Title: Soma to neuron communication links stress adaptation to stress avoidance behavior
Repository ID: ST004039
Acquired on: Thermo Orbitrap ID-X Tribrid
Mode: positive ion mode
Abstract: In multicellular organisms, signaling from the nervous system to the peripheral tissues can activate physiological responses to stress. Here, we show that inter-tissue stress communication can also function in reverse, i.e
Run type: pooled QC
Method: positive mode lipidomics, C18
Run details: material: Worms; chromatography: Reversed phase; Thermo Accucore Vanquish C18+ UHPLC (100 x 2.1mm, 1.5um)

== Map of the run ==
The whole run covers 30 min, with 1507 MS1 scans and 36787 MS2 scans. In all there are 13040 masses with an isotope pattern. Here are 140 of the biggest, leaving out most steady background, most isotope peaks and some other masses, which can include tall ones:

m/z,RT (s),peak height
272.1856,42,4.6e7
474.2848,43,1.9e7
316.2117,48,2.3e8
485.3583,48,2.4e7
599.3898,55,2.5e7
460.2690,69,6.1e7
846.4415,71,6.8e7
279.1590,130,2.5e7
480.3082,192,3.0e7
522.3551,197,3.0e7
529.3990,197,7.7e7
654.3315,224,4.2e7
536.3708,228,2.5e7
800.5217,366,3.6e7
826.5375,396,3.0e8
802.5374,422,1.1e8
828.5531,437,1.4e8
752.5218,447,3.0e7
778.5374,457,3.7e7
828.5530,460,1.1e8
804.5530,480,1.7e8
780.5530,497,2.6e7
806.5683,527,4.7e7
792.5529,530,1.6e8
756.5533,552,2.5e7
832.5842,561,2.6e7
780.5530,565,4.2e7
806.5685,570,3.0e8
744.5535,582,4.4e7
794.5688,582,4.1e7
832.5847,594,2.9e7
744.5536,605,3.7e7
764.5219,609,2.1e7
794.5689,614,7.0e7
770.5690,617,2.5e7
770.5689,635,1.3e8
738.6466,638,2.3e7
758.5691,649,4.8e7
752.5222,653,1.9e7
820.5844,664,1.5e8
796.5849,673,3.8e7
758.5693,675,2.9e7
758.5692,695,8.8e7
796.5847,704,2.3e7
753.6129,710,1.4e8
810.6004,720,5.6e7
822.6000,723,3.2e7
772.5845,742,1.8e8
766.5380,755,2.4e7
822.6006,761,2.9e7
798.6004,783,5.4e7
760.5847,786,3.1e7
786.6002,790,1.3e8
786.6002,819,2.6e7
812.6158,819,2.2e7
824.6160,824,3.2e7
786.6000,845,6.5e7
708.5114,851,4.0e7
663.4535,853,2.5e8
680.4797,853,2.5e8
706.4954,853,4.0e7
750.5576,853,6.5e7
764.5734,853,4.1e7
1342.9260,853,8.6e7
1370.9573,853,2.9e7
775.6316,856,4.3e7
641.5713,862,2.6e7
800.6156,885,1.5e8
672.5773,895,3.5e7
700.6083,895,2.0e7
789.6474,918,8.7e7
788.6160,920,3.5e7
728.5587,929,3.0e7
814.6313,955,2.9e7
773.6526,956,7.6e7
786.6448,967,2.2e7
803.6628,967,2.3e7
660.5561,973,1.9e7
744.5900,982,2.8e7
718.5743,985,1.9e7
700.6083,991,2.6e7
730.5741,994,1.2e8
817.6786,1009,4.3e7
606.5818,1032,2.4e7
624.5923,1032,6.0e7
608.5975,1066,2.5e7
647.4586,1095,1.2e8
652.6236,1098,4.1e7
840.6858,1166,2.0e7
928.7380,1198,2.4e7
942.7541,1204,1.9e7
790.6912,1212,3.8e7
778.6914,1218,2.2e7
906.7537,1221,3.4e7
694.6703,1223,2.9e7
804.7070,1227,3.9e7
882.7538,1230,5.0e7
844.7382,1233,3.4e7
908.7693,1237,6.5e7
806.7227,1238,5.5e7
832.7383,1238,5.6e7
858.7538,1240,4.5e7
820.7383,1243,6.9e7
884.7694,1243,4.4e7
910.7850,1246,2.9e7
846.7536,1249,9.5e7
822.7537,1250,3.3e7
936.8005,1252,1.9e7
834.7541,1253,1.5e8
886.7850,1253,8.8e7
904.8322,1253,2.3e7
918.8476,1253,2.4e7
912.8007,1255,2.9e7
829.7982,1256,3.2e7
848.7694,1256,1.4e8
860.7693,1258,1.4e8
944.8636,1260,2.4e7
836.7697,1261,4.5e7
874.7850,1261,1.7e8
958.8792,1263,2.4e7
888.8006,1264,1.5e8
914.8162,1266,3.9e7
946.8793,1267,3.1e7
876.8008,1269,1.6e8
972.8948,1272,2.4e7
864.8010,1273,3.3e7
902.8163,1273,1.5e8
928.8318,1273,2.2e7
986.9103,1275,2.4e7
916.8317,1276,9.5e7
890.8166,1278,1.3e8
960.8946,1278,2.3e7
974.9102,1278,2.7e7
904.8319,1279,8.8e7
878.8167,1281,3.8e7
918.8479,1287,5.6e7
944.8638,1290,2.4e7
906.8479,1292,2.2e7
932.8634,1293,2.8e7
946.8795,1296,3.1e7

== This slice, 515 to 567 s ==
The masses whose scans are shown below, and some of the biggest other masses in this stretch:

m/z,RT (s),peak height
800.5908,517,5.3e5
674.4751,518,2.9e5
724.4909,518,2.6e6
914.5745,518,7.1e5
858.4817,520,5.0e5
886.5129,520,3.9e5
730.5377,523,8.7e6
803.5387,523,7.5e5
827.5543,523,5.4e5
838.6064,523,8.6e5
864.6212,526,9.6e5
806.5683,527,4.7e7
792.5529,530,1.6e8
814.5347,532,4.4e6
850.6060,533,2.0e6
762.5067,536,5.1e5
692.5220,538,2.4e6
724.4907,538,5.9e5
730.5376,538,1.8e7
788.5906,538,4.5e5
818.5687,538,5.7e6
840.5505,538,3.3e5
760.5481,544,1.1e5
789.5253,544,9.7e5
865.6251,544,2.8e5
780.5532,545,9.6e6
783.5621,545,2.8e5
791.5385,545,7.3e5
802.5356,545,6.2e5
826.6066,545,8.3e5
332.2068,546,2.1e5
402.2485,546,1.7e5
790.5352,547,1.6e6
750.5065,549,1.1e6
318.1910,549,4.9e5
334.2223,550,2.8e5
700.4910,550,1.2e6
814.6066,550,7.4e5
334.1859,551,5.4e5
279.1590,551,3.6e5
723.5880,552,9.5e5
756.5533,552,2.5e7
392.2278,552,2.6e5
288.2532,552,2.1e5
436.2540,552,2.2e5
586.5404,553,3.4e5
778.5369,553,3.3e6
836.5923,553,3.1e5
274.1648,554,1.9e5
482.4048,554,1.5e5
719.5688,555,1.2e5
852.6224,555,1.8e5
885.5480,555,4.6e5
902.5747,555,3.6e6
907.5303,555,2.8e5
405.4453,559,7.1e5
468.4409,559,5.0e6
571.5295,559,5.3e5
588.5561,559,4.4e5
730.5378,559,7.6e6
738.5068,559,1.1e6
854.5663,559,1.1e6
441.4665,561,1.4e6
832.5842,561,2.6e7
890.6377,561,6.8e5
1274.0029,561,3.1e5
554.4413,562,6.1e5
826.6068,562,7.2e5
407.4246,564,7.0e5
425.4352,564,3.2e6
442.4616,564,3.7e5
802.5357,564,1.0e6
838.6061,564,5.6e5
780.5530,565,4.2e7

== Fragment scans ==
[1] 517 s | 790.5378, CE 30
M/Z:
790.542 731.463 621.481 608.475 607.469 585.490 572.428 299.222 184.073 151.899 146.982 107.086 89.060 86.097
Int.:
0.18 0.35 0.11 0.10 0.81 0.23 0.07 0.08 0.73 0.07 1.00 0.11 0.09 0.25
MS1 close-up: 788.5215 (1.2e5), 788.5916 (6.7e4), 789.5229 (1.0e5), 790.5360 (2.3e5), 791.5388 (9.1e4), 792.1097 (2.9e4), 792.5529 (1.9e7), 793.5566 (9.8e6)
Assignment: Ion C43H78NNaO8P+, likely [M+Na]+ of C43H78NO8P; structure open. Likely class: Glycerophospholipids.
Peak formulas, by exact mass:
  790.542 C43H78NNaO8P+ precursor
  585.490 C41H63NO+•
  299.222 C17H31O4+
  146.982 C2H5NaO4P+
  107.086 C8H11+
  86.097 C5H12N+

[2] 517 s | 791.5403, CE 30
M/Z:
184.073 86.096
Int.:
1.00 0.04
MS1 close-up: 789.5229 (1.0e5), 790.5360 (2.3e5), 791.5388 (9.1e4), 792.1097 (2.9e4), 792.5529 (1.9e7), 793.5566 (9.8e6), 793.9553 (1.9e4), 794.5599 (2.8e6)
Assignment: Ion formula probably C43H78NNaO8P+. Likely class: Glycerophospholipids. The selected precursor is its M+1 isotope peak.

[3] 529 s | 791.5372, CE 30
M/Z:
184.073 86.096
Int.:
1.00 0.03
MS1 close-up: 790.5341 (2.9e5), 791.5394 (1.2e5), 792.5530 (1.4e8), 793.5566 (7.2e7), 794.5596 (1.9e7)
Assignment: Ion formula probably C43H78NNaO8P+. Likely class: Glycerophospholipids. The selected precursor is its M+1 isotope peak. The spectrum may be mixed.

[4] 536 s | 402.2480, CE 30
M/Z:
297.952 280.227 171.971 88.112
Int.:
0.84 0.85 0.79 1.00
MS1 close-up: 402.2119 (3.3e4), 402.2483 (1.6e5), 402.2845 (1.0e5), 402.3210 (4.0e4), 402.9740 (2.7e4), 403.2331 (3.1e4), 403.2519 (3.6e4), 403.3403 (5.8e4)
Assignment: Ion formula probably C20H36NO7+. A better scan would help confirm this. The spectrum may be mixed.
Peak formulas, by exact mass:
  280.227 C17H30NO2+ (C3H6O5 lost)
  88.112 C5H14N+

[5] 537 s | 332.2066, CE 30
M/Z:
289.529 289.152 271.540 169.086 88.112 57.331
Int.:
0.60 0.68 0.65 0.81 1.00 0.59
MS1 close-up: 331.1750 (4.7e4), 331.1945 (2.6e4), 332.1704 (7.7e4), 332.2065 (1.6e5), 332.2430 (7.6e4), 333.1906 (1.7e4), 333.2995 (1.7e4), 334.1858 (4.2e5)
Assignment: Ion formula probably C16H30NO6+.
Peak formulas, by exact mass:
  169.086 C9H13O3+ (C7H17NO3 lost)
  88.112 C5H14N+

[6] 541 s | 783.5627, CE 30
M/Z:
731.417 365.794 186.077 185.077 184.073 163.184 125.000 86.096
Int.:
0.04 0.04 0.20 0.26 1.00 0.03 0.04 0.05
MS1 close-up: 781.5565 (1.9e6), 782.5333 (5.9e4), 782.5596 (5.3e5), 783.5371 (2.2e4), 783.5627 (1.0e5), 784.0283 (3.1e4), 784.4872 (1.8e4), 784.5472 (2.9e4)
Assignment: Ion formula probably C43H80N2O8P+.
Peak formulas, by exact mass:
  184.073 C5H15NO4P+
  86.096 C5H12N+

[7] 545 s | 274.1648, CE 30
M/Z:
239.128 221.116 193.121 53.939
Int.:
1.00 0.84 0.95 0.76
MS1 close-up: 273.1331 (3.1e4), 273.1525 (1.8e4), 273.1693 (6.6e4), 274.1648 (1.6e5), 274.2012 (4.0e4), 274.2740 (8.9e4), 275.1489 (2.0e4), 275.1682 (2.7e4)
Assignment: Composition C13H24NO5+; not identified further.
Peak formulas, by exact mass:
  239.128 C13H19O4+ (H2O + NH3 lost)
  221.116 C13H17O3+ (2 H2O + NH3 lost)
  193.121 C12H17O2+

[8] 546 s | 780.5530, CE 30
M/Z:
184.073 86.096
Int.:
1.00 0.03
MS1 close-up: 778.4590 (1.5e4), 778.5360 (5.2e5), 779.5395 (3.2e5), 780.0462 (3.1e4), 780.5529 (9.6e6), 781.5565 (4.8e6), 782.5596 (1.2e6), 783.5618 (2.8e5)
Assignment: Ion C44H79NO8P+, likely [M+H]+ of C44H78NO8P; structure open. Likely class: Glycerophospholipids.
Peak formulas, by exact mass:
  184.073 C5H15NO4P+

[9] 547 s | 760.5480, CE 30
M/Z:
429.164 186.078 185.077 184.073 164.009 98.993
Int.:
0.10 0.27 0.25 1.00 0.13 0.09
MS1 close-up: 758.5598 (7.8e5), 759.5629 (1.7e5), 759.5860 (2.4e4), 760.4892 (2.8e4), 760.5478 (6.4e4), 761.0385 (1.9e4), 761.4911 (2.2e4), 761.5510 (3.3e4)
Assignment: Ion formula probably C41H79NO9P+. This ion alone may not settle the call. The spectrum may be mixed.
Peak formulas, by exact mass:
  184.073 C5H15NO4P+

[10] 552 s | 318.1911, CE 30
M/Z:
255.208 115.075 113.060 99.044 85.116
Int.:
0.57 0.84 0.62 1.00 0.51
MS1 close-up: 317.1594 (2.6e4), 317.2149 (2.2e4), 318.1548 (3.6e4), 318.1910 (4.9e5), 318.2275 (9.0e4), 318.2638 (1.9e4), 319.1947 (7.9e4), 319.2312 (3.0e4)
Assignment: Ion formula probably C15H28NO6+.
Peak formulas, by exact mass:
  115.075 C6H11O2+
  113.060 C6H9O2+
  99.044 C5H7O2+

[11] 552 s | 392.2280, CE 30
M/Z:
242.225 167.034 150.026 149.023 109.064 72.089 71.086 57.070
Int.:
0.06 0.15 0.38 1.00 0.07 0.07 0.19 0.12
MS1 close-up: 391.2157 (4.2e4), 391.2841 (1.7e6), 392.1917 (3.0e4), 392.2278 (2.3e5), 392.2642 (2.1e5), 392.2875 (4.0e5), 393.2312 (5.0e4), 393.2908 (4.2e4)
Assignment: Ion formula probably C18H34NO8+. The call may need more than this one scan. The spectrum may be mixed.
Peak formulas, by exact mass:
  167.034 C8H7O4+
  149.023 C8H5O3+
  109.064 C7H9O+
  71.086 C5H11+
  57.070 C4H9+

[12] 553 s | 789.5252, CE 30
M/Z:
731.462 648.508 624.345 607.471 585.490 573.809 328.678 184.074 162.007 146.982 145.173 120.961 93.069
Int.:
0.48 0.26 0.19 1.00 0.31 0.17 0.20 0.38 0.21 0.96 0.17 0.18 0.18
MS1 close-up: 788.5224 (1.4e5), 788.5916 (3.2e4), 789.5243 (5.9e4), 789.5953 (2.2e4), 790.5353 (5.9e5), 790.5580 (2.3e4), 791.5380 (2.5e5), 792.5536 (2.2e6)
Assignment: Ion formula probably C45H75NO8P+. Likely class: Glycerophospholipids. The selected precursor is its M+1 isotope peak.

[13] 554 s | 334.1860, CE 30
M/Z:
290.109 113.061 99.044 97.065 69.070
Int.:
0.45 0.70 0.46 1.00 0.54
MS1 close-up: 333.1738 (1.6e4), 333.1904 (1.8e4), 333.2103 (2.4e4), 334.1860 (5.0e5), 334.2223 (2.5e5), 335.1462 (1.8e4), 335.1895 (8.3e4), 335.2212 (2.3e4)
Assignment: Composition C15H28NO7+; not identified further. A better scan would help confirm this.
Peak formulas, by exact mass:
  99.044 C5H7O2+
  97.065 C6H9O+
  69.070 C5H9+

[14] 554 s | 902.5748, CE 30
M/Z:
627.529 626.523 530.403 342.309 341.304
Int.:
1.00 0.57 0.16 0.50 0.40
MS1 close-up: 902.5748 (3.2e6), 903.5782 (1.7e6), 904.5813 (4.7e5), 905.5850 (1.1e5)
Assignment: Ion formula probably C47H85NO13P+. A better scan would help confirm this.

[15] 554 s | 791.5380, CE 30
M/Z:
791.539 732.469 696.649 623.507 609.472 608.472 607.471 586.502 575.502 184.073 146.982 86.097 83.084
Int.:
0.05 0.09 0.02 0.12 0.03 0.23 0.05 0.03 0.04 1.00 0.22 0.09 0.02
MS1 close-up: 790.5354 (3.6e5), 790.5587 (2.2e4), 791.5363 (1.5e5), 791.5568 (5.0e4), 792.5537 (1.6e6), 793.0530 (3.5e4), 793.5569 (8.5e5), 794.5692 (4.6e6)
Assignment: Ion formula probably C43H78NNaO8P+. Likely class: Glycerophospholipids. The selected precursor is its M+1 isotope peak.

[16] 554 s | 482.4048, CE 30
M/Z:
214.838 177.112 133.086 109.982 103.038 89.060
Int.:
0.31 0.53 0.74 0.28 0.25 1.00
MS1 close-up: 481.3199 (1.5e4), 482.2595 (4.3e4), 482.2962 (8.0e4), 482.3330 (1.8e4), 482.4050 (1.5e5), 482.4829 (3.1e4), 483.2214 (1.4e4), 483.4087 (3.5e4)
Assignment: Ion C25H56NO7+, likely [M+NH4]+ of C25H52O7; structure open. Likely class: Organooxygen compounds. The spectrum may be mixed.
Peak formulas, by exact mass:
  103.038 C4H7O3+
Possible structures for C25H52O7 [M+NH4]+ (probability):
  0.20 CCCCCCCCCCCCCOCCOCCOCCOCCOCCOCCO
  0.80 something else

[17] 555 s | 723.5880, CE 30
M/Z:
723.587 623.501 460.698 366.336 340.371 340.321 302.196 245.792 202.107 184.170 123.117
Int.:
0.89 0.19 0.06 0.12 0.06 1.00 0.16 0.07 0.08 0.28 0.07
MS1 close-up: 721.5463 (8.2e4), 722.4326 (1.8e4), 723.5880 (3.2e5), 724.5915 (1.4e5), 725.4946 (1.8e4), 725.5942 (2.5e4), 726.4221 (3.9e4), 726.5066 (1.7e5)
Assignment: Ion formula probably C42H79N2O7+.
Peak formulas, by exact mass:
  723.587 C42H79N2O7+ precursor
  623.501 C41H67O4+
  366.336 C23H44NO2+
  340.321 C21H42NO2+
  302.196 C15H28NO5+
  202.107 C9H16NO4+
  184.170 C11H22NO+
  123.117 C9H15+

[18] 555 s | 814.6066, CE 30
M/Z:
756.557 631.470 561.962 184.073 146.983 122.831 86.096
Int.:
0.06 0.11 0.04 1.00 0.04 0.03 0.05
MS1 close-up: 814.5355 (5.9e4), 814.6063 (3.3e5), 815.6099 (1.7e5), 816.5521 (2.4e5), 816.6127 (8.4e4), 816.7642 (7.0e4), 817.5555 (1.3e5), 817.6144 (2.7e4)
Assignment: Ion formula probably C44H85N3O8P+. This ion alone may not settle the call.
Peak formulas, by exact mass:
  631.470 C35H68O7P+ (C9H17N3O lost)
  184.073 C5H15NO4P+
  146.983 C4H4O4P+
  86.096 C5H12N+

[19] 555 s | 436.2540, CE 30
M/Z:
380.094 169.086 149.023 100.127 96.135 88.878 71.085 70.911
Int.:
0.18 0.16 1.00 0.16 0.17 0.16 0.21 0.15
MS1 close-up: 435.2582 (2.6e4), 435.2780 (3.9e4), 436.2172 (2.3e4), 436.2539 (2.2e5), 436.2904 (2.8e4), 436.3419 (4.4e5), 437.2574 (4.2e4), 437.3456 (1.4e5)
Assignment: Small ions: 169.086 C9H13O3+, 71.085 C5H11+. The spectrum may be mixed.

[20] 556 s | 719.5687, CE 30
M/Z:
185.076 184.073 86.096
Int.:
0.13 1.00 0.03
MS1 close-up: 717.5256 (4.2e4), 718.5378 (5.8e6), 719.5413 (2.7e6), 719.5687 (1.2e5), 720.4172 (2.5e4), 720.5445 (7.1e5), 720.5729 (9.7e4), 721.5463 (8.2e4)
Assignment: Ion C39H80N2O7P+, likely [M+H]+ of C39H79N2O7P; structure open.
Peak formulas, by exact mass:
  184.073 C5H15NO4P+

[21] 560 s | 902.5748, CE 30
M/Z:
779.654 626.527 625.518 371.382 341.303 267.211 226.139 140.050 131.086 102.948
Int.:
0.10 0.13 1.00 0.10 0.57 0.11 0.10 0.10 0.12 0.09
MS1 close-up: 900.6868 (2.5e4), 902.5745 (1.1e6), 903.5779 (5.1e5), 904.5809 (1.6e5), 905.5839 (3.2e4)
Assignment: Level 3: PI 38:5 | C47H81O13P | [M+NH4]+.
Peak formulas, by exact mass:
  625.518 C41H69O4+
  131.086 C10H11+

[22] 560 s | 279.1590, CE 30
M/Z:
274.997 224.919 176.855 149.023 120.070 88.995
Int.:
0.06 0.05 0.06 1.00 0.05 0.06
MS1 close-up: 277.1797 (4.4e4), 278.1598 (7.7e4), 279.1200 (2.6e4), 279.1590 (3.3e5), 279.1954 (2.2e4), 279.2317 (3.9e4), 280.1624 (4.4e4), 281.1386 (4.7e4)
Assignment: Composition C16H23O4+; not identified further. Likely class: Benzene and substituted derivatives.
Peak formulas, by exact mass:
  149.023 C8H5O3+ (C8H18O lost)
Possible structures for C16H22O4 [M+H]+ (probability):
  0.15 Dibutyl phthalate, CCCCOC(=O)c1ccccc1C(=O)OCCCC
  0.05 Octyl hydrogen phthalate, CCCCCCCCOC(=O)c1ccccc1C(=O)O
  0.05 Diisobutyl phthalate, CC(C)COC(=O)c1ccccc1C(=O)OCC(C)C
  0.75 something else

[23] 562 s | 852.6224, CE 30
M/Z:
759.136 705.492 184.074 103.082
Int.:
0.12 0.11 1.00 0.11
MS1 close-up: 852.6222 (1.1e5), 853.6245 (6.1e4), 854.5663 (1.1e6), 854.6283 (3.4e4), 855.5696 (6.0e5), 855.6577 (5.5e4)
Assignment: Ion formula probably C47H87N3O8P+. This ion alone may not settle the call.
Peak formulas, by exact mass:
  184.074 C5H15NO4P+

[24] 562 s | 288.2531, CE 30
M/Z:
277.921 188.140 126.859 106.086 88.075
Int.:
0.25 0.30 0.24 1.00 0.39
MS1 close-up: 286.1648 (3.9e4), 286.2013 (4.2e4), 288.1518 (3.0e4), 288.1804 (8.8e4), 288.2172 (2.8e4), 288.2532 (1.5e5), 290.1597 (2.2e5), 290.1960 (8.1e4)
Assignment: Ion C16H34NO3+, likely [M+H]+ of C16H33NO3; structure open. The spectrum may be mixed.
Peak formulas, by exact mass:
  106.086 C4H12NO2+ (C12H22O lost)
  88.075 C4H10NO+
Possible structures for C16H33NO3 [M+H]+ (probability):
  0.32 Lauryl diethanolamide, CCCCCCCCCCCC(=O)N(CCO)CCO
  0.68 something else

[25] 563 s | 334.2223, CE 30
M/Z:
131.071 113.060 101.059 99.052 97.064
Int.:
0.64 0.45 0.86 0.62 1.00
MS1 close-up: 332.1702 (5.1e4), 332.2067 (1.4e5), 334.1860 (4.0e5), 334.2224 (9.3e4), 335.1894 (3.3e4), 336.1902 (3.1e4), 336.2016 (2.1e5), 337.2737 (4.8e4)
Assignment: Ion formula probably C16H32NO6+. The spectrum may be mixed.
Peak formulas, by exact mass:
  131.071 C6H11O3+
  113.060 C6H9O2+
  101.059 C5H9O2+
  97.064 C6H9O+

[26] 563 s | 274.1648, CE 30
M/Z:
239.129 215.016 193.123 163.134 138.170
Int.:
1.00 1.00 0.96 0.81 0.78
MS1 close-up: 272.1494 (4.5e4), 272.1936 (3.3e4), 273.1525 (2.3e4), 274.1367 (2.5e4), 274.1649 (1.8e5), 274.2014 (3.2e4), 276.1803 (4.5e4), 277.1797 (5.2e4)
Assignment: Composition C13H24NO5+; not identified further. A better scan would help confirm this.

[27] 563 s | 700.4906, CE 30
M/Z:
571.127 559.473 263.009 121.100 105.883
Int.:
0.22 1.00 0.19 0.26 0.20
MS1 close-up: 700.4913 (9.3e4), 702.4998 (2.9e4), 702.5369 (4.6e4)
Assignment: PE 33:3, C38H70NO8P, [M+H]+; phosphatidylethanolamine by its class-specific fragments.
Peak formulas, by exact mass:
  121.100 C9H13+

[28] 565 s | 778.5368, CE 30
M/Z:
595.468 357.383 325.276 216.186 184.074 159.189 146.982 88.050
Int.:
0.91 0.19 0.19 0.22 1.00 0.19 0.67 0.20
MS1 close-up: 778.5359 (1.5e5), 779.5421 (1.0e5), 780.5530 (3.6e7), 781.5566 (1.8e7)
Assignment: Ion C44H77NO8P+, likely [M+H]+ of C44H76NO8P; structure open. Likely class: Glycerophospholipids.
Peak formulas, by exact mass:
  595.468 C32H68O7P+ (C12H9NO lost)
  325.276 C23H35N+•
  216.186 C16H24+•
  184.074 C5H15NO4P+

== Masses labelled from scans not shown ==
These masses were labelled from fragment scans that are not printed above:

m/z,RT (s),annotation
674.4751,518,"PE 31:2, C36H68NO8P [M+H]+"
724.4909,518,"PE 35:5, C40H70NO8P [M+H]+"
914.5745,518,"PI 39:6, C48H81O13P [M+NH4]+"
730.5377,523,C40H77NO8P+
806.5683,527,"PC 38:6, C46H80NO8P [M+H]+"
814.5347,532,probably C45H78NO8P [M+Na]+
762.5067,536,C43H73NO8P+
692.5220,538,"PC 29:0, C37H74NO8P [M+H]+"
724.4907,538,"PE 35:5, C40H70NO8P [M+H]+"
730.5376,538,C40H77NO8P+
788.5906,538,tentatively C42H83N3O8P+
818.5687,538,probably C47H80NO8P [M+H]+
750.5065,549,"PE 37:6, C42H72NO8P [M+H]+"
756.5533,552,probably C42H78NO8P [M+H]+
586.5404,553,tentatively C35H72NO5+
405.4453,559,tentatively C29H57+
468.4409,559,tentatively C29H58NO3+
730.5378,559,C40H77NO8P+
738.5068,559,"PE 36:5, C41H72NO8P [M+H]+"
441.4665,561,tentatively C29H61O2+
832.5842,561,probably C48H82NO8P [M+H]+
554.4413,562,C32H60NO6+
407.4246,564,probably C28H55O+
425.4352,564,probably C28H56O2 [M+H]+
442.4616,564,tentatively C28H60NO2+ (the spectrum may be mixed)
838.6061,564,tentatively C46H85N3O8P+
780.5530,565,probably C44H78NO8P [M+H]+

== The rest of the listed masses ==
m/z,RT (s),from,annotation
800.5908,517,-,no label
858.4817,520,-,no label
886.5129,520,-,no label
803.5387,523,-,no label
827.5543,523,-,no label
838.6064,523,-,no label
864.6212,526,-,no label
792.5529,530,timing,probably [M+H]+ of the molecule that gives 814.5347 (C45H78NO8P)
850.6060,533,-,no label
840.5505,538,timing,probably [M+Na]+ of the molecule that gives 818.5687 (C47H80NO8P)
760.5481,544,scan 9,tentatively C41H79NO9P+ (the spectrum may be mixed)
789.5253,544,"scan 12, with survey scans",probably an isotope peak of 788.5220
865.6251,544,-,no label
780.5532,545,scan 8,probably C44H78NO8P [M+H]+
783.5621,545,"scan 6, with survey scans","probably an isotope peak of 780.5532, and not the ion that its scan alone suggests"
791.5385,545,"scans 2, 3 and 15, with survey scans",probably an isotope peak of 790.5352
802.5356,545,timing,probably [M+Na]+ of the molecule that gives 780.5532 (C44H78NO8P)
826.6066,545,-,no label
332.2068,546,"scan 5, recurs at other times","tentatively C16H30NO6+ (perhaps background, or a peak's tail)"
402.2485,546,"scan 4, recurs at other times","tentatively C20H36NO7+ (the spectrum may be mixed) (perhaps background, or a peak's tail)"
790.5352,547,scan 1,probably C43H78NO8P [M+Na]+
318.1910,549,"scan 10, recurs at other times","tentatively C15H28NO6+ (perhaps background, or a peak's tail)"
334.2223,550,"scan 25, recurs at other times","tentatively C16H32NO6+ (the spectrum may be mixed) (perhaps background, or a peak's tail)"
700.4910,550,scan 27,"PE 33:3, C38H70NO8P [M+H]+"
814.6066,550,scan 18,tentatively C44H85N3O8P+
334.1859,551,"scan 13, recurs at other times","probably C15H28NO7+ (perhaps background, or a peak's tail)"
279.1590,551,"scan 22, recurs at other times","C16H23O4+ (perhaps background, or a peak's tail)"
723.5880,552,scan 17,tentatively C42H79N2O7+
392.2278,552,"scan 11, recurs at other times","tentatively C18H34NO8+ (the spectrum may be mixed) (perhaps background, or a peak's tail)"
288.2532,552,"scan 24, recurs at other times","probably C16H33NO3 [M+H]+ (the spectrum may be mixed) (perhaps background, or a peak's tail)"
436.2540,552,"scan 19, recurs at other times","no label (perhaps background, or a peak's tail)"
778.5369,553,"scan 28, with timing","probably C44H76NO8P [M+H]+, though it may just be [M+Na]+ of the molecule that gives 756.5533 (C42H78NO8P)"
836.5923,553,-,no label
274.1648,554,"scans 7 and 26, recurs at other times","C13H24NO5+ (perhaps background, or a peak's tail)"
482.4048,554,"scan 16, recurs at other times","probably C25H52O7 [M+NH4]+ (the spectrum may be mixed) (perhaps background, or a peak's tail)"
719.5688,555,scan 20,probably C39H79N2O7P [M+H]+
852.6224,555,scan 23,tentatively C47H87N3O8P+
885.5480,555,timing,probably [M+H]+ of the molecule that gives 902.5747 (PI 38:5)
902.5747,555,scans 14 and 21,"PI 38:5, C47H81O13P [M+NH4]+"
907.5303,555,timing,probably [M+Na]+ of the molecule that gives 902.5747 (PI 38:5)
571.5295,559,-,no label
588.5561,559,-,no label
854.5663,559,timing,probably [M+Na]+ of the molecule that gives 832.5842 (C48H82NO8P)
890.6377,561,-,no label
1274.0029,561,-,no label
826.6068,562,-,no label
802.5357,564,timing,probably [M+Na]+ of the molecule that gives 780.5530 (C44H78NO8P)

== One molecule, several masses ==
- At 532 s, 2 masses probably come from one molecule, C45H78NO8P: 814.5347 [M+Na]+ and 792.5529 [M+H]+.
- At 538 s, 2 masses probably come from one molecule, C47H80NO8P: 818.5687 [M+H]+ and 840.5505 [M+Na]+.
- At 545 s, 2 masses probably come from one molecule, C44H78NO8P: 780.5532 [M+H]+ and 802.5356 [M+Na]+.
- At 555 s, 3 masses probably come from one molecule, PI 38:5 (C47H81O13P): 902.5747 [M+NH4]+, 885.5480 [M+H]+ and 907.5303 [M+Na]+.
- At 561 s, 2 masses probably come from one molecule, C48H82NO8P: 832.5842 [M+H]+ and 854.5663 [M+Na]+.
- At 565 s, 2 masses probably come from one molecule, C44H78NO8P: 780.5530 [M+H]+ and 802.5357 [M+Na]+.